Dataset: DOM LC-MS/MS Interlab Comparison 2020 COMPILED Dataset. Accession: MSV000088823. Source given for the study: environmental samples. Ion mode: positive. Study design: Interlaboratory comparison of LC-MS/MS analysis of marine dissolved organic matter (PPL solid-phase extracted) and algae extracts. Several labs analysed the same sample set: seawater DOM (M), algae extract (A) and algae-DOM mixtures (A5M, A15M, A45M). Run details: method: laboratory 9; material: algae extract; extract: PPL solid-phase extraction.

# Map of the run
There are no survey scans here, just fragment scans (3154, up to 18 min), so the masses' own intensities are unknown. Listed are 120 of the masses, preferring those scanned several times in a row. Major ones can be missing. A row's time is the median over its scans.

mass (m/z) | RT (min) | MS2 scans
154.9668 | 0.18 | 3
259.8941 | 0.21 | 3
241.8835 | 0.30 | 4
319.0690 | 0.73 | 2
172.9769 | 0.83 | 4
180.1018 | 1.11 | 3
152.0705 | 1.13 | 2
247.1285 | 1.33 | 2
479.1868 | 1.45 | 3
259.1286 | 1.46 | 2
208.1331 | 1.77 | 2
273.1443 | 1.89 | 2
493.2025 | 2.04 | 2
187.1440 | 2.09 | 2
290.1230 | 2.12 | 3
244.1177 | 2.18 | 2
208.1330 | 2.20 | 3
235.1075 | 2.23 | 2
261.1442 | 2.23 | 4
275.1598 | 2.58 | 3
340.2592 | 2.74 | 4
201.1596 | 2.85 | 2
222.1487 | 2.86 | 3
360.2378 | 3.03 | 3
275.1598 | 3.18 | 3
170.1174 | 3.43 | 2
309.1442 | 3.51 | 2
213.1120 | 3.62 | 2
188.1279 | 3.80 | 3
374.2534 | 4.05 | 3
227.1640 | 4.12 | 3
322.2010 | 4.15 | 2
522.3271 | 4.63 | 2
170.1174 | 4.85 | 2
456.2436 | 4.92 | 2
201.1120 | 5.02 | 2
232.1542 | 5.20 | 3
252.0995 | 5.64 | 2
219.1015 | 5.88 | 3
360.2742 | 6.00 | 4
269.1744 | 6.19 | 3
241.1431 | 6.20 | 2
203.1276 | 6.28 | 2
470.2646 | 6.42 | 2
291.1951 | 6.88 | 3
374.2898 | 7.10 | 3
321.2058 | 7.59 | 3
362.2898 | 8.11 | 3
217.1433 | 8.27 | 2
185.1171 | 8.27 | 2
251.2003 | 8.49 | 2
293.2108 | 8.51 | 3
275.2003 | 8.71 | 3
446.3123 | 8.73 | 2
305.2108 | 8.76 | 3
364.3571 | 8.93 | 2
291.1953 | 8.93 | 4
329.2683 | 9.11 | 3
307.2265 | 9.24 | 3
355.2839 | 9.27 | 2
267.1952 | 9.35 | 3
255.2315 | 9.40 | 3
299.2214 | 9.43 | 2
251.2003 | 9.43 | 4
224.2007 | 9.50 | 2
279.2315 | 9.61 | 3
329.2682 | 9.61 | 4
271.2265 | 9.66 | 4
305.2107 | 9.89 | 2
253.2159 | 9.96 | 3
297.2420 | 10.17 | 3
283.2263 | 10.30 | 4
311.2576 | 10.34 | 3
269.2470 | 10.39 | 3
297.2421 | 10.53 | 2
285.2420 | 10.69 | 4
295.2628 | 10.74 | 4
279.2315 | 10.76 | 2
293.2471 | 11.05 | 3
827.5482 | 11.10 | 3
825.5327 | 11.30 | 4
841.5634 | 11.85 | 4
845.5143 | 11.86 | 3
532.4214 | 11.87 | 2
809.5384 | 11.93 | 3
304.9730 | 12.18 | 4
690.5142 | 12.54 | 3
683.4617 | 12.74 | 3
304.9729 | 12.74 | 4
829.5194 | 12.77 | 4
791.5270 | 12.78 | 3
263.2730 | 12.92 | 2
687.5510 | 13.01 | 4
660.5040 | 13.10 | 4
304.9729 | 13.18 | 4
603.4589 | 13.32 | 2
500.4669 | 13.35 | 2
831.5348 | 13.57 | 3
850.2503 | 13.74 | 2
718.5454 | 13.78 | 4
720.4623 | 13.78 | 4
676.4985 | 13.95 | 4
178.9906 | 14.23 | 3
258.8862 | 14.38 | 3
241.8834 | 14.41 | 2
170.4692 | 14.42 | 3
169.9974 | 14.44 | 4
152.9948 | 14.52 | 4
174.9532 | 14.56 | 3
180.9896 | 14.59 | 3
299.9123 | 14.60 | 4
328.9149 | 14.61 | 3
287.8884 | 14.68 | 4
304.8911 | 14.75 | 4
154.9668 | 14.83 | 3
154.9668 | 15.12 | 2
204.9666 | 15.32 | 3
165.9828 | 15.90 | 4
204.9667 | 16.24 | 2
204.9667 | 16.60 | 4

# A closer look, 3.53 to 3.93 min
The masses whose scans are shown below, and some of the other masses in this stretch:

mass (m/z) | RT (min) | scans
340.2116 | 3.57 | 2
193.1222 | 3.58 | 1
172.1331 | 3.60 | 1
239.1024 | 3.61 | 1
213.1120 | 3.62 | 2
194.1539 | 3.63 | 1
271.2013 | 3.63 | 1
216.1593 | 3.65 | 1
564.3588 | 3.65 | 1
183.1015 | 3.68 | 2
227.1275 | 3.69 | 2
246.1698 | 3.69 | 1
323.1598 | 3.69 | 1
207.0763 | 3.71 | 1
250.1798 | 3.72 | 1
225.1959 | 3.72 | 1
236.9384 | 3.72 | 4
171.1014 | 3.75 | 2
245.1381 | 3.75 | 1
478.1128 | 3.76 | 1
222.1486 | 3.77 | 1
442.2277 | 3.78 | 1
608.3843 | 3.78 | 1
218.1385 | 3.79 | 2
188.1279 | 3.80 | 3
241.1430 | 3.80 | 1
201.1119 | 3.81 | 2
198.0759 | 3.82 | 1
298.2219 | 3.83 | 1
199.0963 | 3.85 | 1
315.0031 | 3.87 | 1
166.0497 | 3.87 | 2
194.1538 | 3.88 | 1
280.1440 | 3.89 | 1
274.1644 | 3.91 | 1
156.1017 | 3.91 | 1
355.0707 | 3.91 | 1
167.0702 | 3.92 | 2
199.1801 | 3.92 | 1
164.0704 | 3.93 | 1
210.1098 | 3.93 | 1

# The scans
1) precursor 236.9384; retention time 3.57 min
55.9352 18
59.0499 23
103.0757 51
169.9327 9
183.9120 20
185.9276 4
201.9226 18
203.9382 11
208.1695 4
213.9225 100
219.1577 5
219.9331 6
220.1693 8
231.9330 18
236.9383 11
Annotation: Likely inorganic or metal-containing ion.

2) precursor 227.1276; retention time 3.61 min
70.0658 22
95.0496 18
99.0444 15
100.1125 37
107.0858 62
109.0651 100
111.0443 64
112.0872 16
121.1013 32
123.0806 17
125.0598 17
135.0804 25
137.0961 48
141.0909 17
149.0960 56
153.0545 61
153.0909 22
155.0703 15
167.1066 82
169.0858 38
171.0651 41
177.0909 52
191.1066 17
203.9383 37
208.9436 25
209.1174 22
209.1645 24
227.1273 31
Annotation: Mass differences fit H2O to 209.1174, 2 H2O to 191.1066, C4H8 to 171.0651, C2H4O2 to 167.1066. Fragments with one fitting formula: 155.0703 C8H11O3+, 153.0545 C8H9O3+, 149.0960 C10H13O+, 141.0909 C8H13O2+, 137.0961 C9H13O+, 135.0804 C9H11O+, 125.0598 C7H9O2+, 123.0806 C8H11O+, 121.1013 C9H13+, 112.0872 C5H10N3+, 111.0443 C6H7O2+, 109.0651 C7H9O+, 107.0858 C8H11+, 99.0444 C5H7O2+, 95.0496 C6H7O+.

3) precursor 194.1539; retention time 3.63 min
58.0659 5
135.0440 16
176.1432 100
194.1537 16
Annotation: Likely formula C12H19NO ([M+H]+, ion C12H20NO+).
Annotated peaks: 58.0659 C3H8N+ (loss of C9H12O); 176.1432 C12H18N+ (loss of H2O); 194.1537 C12H20NO+ (precursor)
Chance of each structure for C12H19NO [M+H]+: Etafedrine, CCN(C)C(C)C(O)c1ccccc1: 0.15; 2-(methylamino)-1-(4-propan-2-ylphenyl)ethanol, CNCC(O)c1ccc(C(C)C)cc1: 0.06; 2-(butylamino)-1-phenylethanol, CCCCNCC(O)c1ccccc1: 0.03; something else: 0.76

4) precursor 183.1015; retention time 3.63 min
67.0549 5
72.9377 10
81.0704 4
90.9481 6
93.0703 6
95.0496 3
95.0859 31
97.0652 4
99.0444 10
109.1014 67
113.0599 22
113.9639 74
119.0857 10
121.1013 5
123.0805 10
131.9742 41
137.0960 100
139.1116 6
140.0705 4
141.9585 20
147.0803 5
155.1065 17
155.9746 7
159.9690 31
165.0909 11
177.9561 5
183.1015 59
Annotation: Likely formula C10H14O3 ([M+H]+, ion C10H15O3+).
Annotated peaks: 67.0549 C5H7+ (loss of C5H8O3); 93.0703 C7H9+ (loss of C3H6O3); 95.0859 C7H11+ (loss of C3H4O3); 99.0444 C5H7O2+ (loss of C5H8O); 109.1014 C8H13+ (loss of C2H2O3); 113.0599 C6H9O2+ (loss of C4H6O); 119.0857 C9H11+ (loss of CH2O2 + H2O); 121.1013 C9H13+ (loss of CH2O3); 123.0805 C8H11O+ (loss of C2H4O2); 137.0960 C9H13O+ (loss of CH2O2); 139.1116 C9H15O+ (loss of CO2); 147.0803 C10H11O+ (loss of 2 H2O); 155.1065 C9H15O2+ (loss of CO); 165.0909 C10H13O2+ (loss of H2O); 183.1015 C10H15O3+ (precursor)

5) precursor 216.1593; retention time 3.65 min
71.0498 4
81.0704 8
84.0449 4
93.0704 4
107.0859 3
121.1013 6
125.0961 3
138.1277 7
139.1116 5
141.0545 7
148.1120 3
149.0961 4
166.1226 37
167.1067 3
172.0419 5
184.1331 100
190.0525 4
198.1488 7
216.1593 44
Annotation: Likely formula C11H21NO3 ([M+H]+, ion C11H22NO3+).
Annotated peaks: 71.0498 C4H7O+ (loss of C7H15NO2); 81.0704 C6H9+ (loss of C5H13NO3); 121.1013 C9H13+; 138.1277 C9H16N+ (loss of C2H6O3); 139.1116 C9H15O+ (loss of C2H7NO2); 166.1226 C10H16NO+; 184.1331 C10H18NO2+ (loss of CH4O); 198.1488 C11H20NO2+ (loss of H2O); 216.1593 C11H22NO3+ (precursor)

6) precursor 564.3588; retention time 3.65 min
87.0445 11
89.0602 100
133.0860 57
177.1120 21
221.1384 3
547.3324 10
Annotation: dodecaethylene glycol, C24H50O13, [M+NH4]+, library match (level 2). SMILES OCCOCCOCCOCCOCCOCCOCCOCCOCCOCCOCCOCCO.
Annotated peaks: 87.0445 C4H7O2+; 89.0602 C4H9O2+; 133.0860 C6H13O3+; 177.1120 C8H17O4+; 221.1384 C10H21O5+; 547.3324 C24H51O13+ (loss of NH3)

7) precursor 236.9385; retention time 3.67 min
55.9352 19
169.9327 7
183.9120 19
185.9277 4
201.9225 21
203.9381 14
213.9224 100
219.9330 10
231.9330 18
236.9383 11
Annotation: Likely inorganic or metal-containing ion.

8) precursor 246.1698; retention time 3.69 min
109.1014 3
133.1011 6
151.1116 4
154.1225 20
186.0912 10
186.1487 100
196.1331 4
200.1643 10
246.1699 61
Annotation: Composition C12H24NO4+; not identified further.
Annotated peaks: 133.1011 C10H13+; 154.1225 C9H16NO+ (loss of C3H8O3); 186.1487 C10H20NO2+ (loss of C2H4O2); 200.1643 C11H22NO2+ (loss of CH2O2); 246.1699 C12H24NO4+ (precursor)

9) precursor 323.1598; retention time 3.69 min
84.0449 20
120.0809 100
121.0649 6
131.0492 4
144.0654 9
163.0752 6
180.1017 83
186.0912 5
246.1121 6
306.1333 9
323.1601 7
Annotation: Composition C16H23N2O5+; not identified further.
Annotated peaks: 84.0449 C4H6NO+; 120.0809 C8H10N+; 121.0649 C8H9O+; 144.0654 C6H10NO3+ (loss of C10H13NO2); 163.0752 C10H11O2+ (loss of C6H12N2O3); 180.1017 C10H14NO2+ (loss of C6H9NO3); 186.0912 C12H12NO+ (loss of C4H11NO4); 246.1121 C14H16NO3+ (loss of C2H7NO2); 306.1333 C16H20NO5+ (loss of NH3); 323.1601 C16H23N2O5+ (precursor)

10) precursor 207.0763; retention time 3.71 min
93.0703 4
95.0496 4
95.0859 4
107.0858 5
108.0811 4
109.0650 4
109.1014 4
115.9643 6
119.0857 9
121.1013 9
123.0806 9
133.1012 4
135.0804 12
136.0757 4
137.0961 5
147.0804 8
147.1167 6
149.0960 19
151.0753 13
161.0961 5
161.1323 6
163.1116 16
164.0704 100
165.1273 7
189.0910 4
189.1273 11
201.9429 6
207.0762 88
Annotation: Mass differences fit HNCO to 164.0704. Ranked ion formulas (unconfirmed): C10H11N2O3+ 0.69. The first would be C10H10N2O3 as [M+H]+. Under C10H11N2O3+: fragment formulas: 164.0704 C9H10NO2+, 151.0753 C9H11O2+, 136.0757 C8H10NO+, 135.0804 C9H11O+, 123.0806 C8H11O+, 119.0857 C9H11+, 107.0858 C8H11+, 93.0703 C7H9+.

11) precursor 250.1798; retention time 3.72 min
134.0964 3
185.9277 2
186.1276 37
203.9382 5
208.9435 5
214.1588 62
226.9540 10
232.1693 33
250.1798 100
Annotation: Likely formula C15H23NO2 ([M+H]+, ion C15H24NO2+).
Annotated peaks: 134.0964 C9H12N+ (loss of C6H12O2); 186.1276 C13H16N+; 214.1588 C15H20N+ (loss of 2 H2O); 232.1693 C15H22NO+ (loss of H2O); 250.1798 C15H24NO2+ (precursor)

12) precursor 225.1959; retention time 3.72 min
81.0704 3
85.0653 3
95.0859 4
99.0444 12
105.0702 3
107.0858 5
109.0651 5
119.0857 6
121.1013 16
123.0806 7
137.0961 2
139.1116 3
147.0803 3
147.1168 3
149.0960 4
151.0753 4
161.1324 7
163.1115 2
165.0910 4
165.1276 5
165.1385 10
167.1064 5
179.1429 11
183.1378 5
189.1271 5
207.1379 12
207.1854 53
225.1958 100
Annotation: Likely formula C13H24N2O ([M+H]+, ion C13H25N2O+).
Annotated peaks: 81.0704 C6H9+ (loss of C7H16N2O); 85.0653 C5H9O+ (loss of C8H16N2); 95.0859 C7H11+ (loss of C6H14N2O); 105.0702 C8H9+; 107.0858 C8H11+ (loss of C5H14N2O); 109.0651 C7H9O+ (loss of C6H16N2); 119.0857 C9H11+; 121.1013 C9H13+ (loss of C4H12N2O); 123.0806 C8H11O+ (loss of C5H14N2); 137.0961 C9H13O+ (loss of C4H12N2); 139.1116 C9H15O+ (loss of C4H10N2); 147.1168 C11H15+; 161.1324 C12H17+; 165.1276 C11H17O+ (loss of C2H8N2); 165.1385 C10H17N2+ (loss of C3H8O); 179.1429 C12H19O+ (loss of CH6N2); 207.1854 C13H23N2+ (loss of H2O); 225.1958 C13H25N2O+ (precursor)

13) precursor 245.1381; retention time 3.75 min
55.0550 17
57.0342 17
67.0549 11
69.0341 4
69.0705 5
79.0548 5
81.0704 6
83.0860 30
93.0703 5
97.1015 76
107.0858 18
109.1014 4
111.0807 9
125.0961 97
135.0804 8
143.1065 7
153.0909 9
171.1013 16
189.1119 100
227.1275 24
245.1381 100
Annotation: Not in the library, but it fragments like Diethyl 2-methyl-3-oxosuccinate (CCOC(=O)C(=O)C(C)C(=O)OCC) offset by +42.0470 = +C3H6. Likely C12H20O5, observed as [M+H]+. The link is tentative.
Annotated peaks: 55.0550 C4H7+ (loss of C8H14O5); 57.0342 C3H5O+ (loss of C9H16O4); 67.0549 C5H7+ (loss of C7H14O5); 69.0341 C4H5O+ (loss of C8H16O4); 69.0705 C5H9+ (loss of C7H12O5); 79.0548 C6H7+ (loss of C6H14O5); 81.0704 C6H9+ (loss of C6H12O5); 83.0860 C6H11+ (loss of C6H10O5); 93.0703 C7H9+ (loss of C5H12O5); 97.1015 C7H13+ (loss of C5H8O5); 107.0858 C8H11+ (loss of C4H10O5); 109.1014 C8H13+ (loss of C4H8O5); 111.0807 C7H11O+ (loss of C5H10O4); 125.0961 C8H13O+ (loss of C4H8O4); 135.0804 C9H11O+; 153.0909 C9H13O2+ (loss of C3H8O3); 171.1013 C9H15O3+ (loss of C3H6O2); 189.1119 C9H17O4+ (loss of C3H4O); 245.1381 C12H21O5+ (precursor)

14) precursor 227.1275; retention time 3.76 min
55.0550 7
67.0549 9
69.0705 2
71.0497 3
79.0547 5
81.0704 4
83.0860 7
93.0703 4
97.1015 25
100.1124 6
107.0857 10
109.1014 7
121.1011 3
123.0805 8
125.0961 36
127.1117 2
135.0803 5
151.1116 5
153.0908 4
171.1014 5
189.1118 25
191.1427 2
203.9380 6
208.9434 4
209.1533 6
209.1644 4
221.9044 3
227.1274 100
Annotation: Composition C12H19O4+; not identified further.
Annotated peaks: 55.0550 C4H7+ (loss of C8H12O4); 67.0549 C5H7+ (loss of C7H12O4); 69.0705 C5H9+ (loss of C7H10O4); 71.0497 C4H7O+ (loss of C8H12O3); 79.0547 C6H7+ (loss of C6H12O4); 81.0704 C6H9+ (loss of C6H10O4); 83.0860 C6H11+ (loss of C6H8O4); 93.0703 C7H9+ (loss of C5H10O4); 97.1015 C7H13+ (loss of C5H6O4); 107.0857 C8H11+ (loss of C4H8O4); 109.1014 C8H13+ (loss of C4H6O4); 121.1011 C9H13+ (loss of C3H6O4); 123.0805 C8H11O+ (loss of C4H8O3); 125.0961 C8H13O+ (loss of C4H6O3); 127.1117 C8H15O+ (loss of C4H4O3); 135.0803 C9H11O+ (loss of C3H8O3); 151.1116 C10H15O+ (loss of C2H4O3); 153.0908 C9H13O2+ (loss of C3H6O2); 171.1014 C9H15O3+ (loss of C3H4O); 189.1118 C9H17O4+ (loss of C3H2); 227.1274 C12H19O4+ (precursor)

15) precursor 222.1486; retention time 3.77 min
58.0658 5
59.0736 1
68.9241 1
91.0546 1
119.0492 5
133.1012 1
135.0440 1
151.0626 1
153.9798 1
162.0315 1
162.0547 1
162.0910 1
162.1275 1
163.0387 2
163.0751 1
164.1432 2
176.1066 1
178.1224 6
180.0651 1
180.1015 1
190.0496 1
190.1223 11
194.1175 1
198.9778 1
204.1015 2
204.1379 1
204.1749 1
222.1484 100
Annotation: Composition C13H20NO2+; not identified further.
Annotated peaks: 58.0658 C3H8N+ (loss of C10H12O2); 91.0546 C7H7+ (loss of C6H13NO2); 119.0492 C8H7O+ (loss of C5H13NO); 133.1012 C10H13+ (loss of C3H7NO2); 135.0440 C8H7O2+ (loss of C5H13N); 162.0910 C10H12NO+ (loss of C3H8O); 162.1275 C11H16N+ (loss of C2H4O2); 163.0751 C10H11O2+ (loss of C3H9N); 164.1432 C11H18N+ (loss of C2H2O2); 176.1066 C11H14NO+ (loss of C2H6O); 178.1224 C11H16NO+ (loss of C2H4O); 180.1015 C10H14NO2+ (loss of C3H6); 190.1223 C12H16NO+ (loss of CH4O); 194.1175 C11H16NO2+ (loss of C2H4); 204.1379 C13H18NO+ (loss of H2O); 222.1484 C13H20NO2+ (precursor)

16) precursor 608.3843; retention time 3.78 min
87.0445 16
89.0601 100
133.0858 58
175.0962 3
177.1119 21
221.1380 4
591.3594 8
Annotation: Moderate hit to HO-PEG13-OH, OCCOCCOCCOCCOCCOCCOCCOCCOCCOCCOCCOCCOCCO; C26H54O14 as [M+NH4]+. The formula is firmer than the structure.
Annotated peaks: 87.0445 C4H7O2+; 89.0601 C4H9O2+; 133.0858 C6H13O3+; 177.1119 C8H17O4+; 221.1380 C10H21O5+

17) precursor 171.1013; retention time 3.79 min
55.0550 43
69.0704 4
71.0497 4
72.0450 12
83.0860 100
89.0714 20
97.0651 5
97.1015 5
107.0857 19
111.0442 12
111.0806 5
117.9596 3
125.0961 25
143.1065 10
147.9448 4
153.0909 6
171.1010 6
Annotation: Composition C9H15O3+; not identified further.
Annotated peaks: 55.0550 C4H7+ (loss of C5H8O3); 71.0497 C4H7O+ (loss of C5H8O2); 83.0860 C6H11+ (loss of C3H4O3); 97.0651 C6H9O+ (loss of C3H6O2); 97.1015 C7H13+ (loss of C2H2O3); 107.0857 C8H11+ (loss of CH2O2 + H2O); 111.0442 C6H7O2+ (loss of C3H8O); 111.0806 C7H11O+ (loss of C2H4O2); 125.0961 C8H13O+ (loss of CH2O2); 143.1065 C8H15O2+ (loss of CO); 153.0909 C9H13O2+ (loss of H2O); 171.1010 C9H15O3+ (precursor)

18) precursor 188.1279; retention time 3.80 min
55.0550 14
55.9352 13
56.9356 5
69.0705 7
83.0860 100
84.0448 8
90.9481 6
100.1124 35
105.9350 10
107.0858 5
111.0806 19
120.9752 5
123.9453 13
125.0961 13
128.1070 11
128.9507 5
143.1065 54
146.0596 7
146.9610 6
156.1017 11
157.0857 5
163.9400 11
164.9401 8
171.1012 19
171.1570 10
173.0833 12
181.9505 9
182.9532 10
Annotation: Composition C9H18NO3+; not identified further.
Annotated peaks: 55.0550 C4H7+ (loss of C5H11NO3); 69.0705 C5H9+ (loss of C4H9NO3); 83.0860 C6H11+ (loss of C3H7NO3); 84.0448 C4H6NO+ (loss of C5H12O2); 100.1124 C6H14N+ (loss of C3H4O3); 107.0858 C8H11+; 111.0806 C7H11O+ (loss of C2H7NO2); 125.0961 C8H13O+ (loss of CH5NO2); 128.1070 C7H14NO+ (loss of C2H4O2); 143.1065 C8H15O2+ (loss of CH3NO); 156.1017 C8H14NO2+ (loss of CH4O); 157.0857 C8H13O3+ (loss of CH5N); 171.1012 C9H15O3+ (loss of NH3)

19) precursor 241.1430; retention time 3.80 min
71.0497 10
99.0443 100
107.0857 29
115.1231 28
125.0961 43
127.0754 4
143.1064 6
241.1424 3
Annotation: Likely formula C13H20O4 ([M+H]+, ion C13H21O4+).
Annotated peaks: 71.0497 C4H7O+ (loss of C9H14O3); 99.0443 C5H7O2+ (loss of C8H14O2); 107.0857 C8H11+ (loss of C5H10O4); 125.0961 C8H13O+ (loss of C5H8O3); 143.1064 C8H15O2+ (loss of C5H6O2); 241.1424 C13H21O4+ (precursor)
Chance of each structure for C13H20O4 [M+H]+: 6,6-dimethylundecane-2,5,7,10-tetrone, CC(=O)CCC(=O)C(C)(C)C(=O)CCC(C)=O (in silico): 0.13; tridecane-2,5,9,12-tetrone, CC(=O)CCC(=O)CCCC(=O)CCC(C)=O: 0.08; CC12CCC3(OO1)C(C)(C)CCC(=O)C3(C)O2: 0.03; something else: 0.76

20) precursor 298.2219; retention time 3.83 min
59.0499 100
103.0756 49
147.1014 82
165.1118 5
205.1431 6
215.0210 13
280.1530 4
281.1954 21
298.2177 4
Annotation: Likely formula C13H28O6 ([M+NH4]+, ion C13H32NO6+).
Annotated peaks: 59.0499 C3H7O+; 103.0756 C5H11O2+; 147.1014 C7H15O3+; 165.1118 C7H17O4+ (loss of C6H15NO2); 205.1431 C10H21O4+; 281.1954 C13H29O6+ (loss of NH3)

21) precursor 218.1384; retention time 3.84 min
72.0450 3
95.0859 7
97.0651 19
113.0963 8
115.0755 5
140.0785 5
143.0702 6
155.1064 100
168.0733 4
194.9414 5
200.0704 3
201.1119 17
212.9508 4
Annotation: Likely formula C10H16O4 ([M+NH4]+, ion C10H20NO4+).
Annotated peaks: 95.0859 C7H11+ (loss of C3H9NO4); 97.0651 C6H9O+ (loss of C4H11NO3); 113.0963 C7H13O+ (loss of C3H7NO3); 115.0755 C6H11O2+ (loss of C4H9NO2); 143.0702 C7H11O3+ (loss of C3H9NO); 155.1064 C9H15O2+ (loss of CH5NO2); 201.1119 C10H17O4+ (loss of NH3)

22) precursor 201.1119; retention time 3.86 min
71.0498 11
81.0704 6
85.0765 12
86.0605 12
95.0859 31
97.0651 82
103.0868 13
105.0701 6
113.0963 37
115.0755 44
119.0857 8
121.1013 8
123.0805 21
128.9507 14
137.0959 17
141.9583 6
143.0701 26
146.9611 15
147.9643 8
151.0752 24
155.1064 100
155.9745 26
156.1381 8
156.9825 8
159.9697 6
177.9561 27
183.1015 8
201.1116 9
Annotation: Elutes with scan 21, and together they fit one molecule, C10H16O4, as [M+NH4]+ there and [M+H]+ here. The ion is then C10H17O4+.
Annotated peaks: 71.0498 C4H7O+ (loss of C6H10O3); 81.0704 C6H9+ (loss of C4H8O4); 95.0859 C7H11+ (loss of C3H6O4); 97.0651 C6H9O+ (loss of C4H8O3); 105.0701 C8H9+; 113.0963 C7H13O+ (loss of C3H4O3); 115.0755 C6H11O2+ (loss of C4H6O2); 119.0857 C9H11+; 121.1013 C9H13+ (loss of CH4O4); 123.0805 C8H11O+ (loss of C2H6O3); 137.0959 C9H13O+ (loss of CH2O2 + H2O); 143.0701 C7H11O3+ (loss of C3H6O); 151.0752 C9H11O2+; 155.1064 C9H15O2+ (loss of CH2O2); 183.1015 C10H15O3+ (loss of H2O); 201.1116 C10H17O4+ (precursor)

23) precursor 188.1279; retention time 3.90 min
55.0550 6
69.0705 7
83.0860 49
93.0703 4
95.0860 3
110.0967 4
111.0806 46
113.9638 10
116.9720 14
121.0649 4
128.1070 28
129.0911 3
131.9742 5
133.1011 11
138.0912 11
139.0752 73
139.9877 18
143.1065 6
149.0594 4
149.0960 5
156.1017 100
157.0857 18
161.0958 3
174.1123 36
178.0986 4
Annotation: Likely formula C9H17NO3 ([M+H]+, ion C9H18NO3+).
Annotated peaks: 55.0550 C4H7+ (loss of C5H11NO3); 69.0705 C5H9+ (loss of C4H9NO3); 83.0860 C6H11+ (loss of C3H7NO3); 93.0703 C7H9+; 110.0967 C7H12N+ (loss of C2H6O3); 111.0806 C7H11O+ (loss of C2H7NO2); 128.1070 C7H14NO+ (loss of C2H4O2); 138.0912 C8H12NO+; 139.0752 C8H11O2+; 143.1065 C8H15O2+ (loss of CH3NO); 156.1017 C8H14NO2+ (loss of CH4O); 157.0857 C8H13O3+ (loss of CH5N); 174.1123 C8H16NO3+ (loss of CH2)
Chance of each structure for C9H17NO3 [M+H]+: methyl 8-amino-8-oxooctanoate, COC(=O)CCCCCCC(N)=O: 0.23; 9-amino-9-oxononanoic acid, NC(=O)CCCCCCCC(=O)O: 0.04; something else: 0.73

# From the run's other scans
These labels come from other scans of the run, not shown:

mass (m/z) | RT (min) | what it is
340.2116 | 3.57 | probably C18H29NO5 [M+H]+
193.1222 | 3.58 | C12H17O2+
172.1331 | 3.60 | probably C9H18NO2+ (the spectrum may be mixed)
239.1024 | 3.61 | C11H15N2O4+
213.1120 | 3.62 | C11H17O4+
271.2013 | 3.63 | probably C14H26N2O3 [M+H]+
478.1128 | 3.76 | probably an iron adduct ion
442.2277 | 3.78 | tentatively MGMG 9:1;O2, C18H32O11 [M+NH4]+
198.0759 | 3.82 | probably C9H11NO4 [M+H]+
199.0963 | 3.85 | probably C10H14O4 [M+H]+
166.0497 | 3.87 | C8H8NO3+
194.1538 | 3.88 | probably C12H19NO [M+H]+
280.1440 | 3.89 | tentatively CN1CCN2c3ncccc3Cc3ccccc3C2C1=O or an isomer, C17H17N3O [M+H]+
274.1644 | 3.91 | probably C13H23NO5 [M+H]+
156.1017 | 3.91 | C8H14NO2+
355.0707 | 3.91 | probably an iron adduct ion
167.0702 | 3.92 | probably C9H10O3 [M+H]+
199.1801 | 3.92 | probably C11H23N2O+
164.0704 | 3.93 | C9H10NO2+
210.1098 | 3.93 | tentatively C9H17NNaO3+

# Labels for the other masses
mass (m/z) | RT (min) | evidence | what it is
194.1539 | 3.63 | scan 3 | probably C12H19NO [M+H]+
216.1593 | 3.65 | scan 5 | probably C11H21NO3 [M+H]+
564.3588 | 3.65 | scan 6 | putatively dodecaethylene glycol, C24H50O13 [M+NH4]+, usually a lab contaminant
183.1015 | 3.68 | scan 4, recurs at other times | probably C10H14O3 [M+H]+ (perhaps background, or a peak's tail)
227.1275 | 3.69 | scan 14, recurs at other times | C12H19O4+ (perhaps background, or a peak's tail)
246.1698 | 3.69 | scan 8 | C12H24NO4+
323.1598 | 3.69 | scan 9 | C16H23N2O5+
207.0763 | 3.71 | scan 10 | unlabelled
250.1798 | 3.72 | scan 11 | probably C15H23NO2 [M+H]+
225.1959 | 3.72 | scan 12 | probably C13H24N2O [M+H]+
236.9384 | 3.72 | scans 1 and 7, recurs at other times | probably an inorganic or metal-containing ion (perhaps background, or a peak's tail)
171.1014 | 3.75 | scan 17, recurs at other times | C9H15O3+ (perhaps background, or a peak's tail)
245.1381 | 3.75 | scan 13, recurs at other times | probably C12H20O5 [M+H]+ (perhaps background, or a peak's tail)
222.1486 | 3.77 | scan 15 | C13H20NO2+
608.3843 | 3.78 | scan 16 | tentatively HO-PEG13-OH or an isomer, C26H54O14 [M+NH4]+, usually a lab contaminant
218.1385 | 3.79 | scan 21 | probably C10H16O4 [M+NH4]+
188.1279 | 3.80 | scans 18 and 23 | probably C9H17NO3 [M+H]+
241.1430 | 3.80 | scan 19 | probably C13H20O4 [M+H]+
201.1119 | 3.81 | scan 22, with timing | probably [M+H]+ of the molecule that gives 218.1385 (C10H16O4)
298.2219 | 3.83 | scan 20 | probably C13H28O6 [M+NH4]+
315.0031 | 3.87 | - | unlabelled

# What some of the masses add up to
- At 3.79 min, 2 masses probably come from one molecule, C10H16O4: 218.1385 [M+NH4]+ and 201.1119 [M+H]+.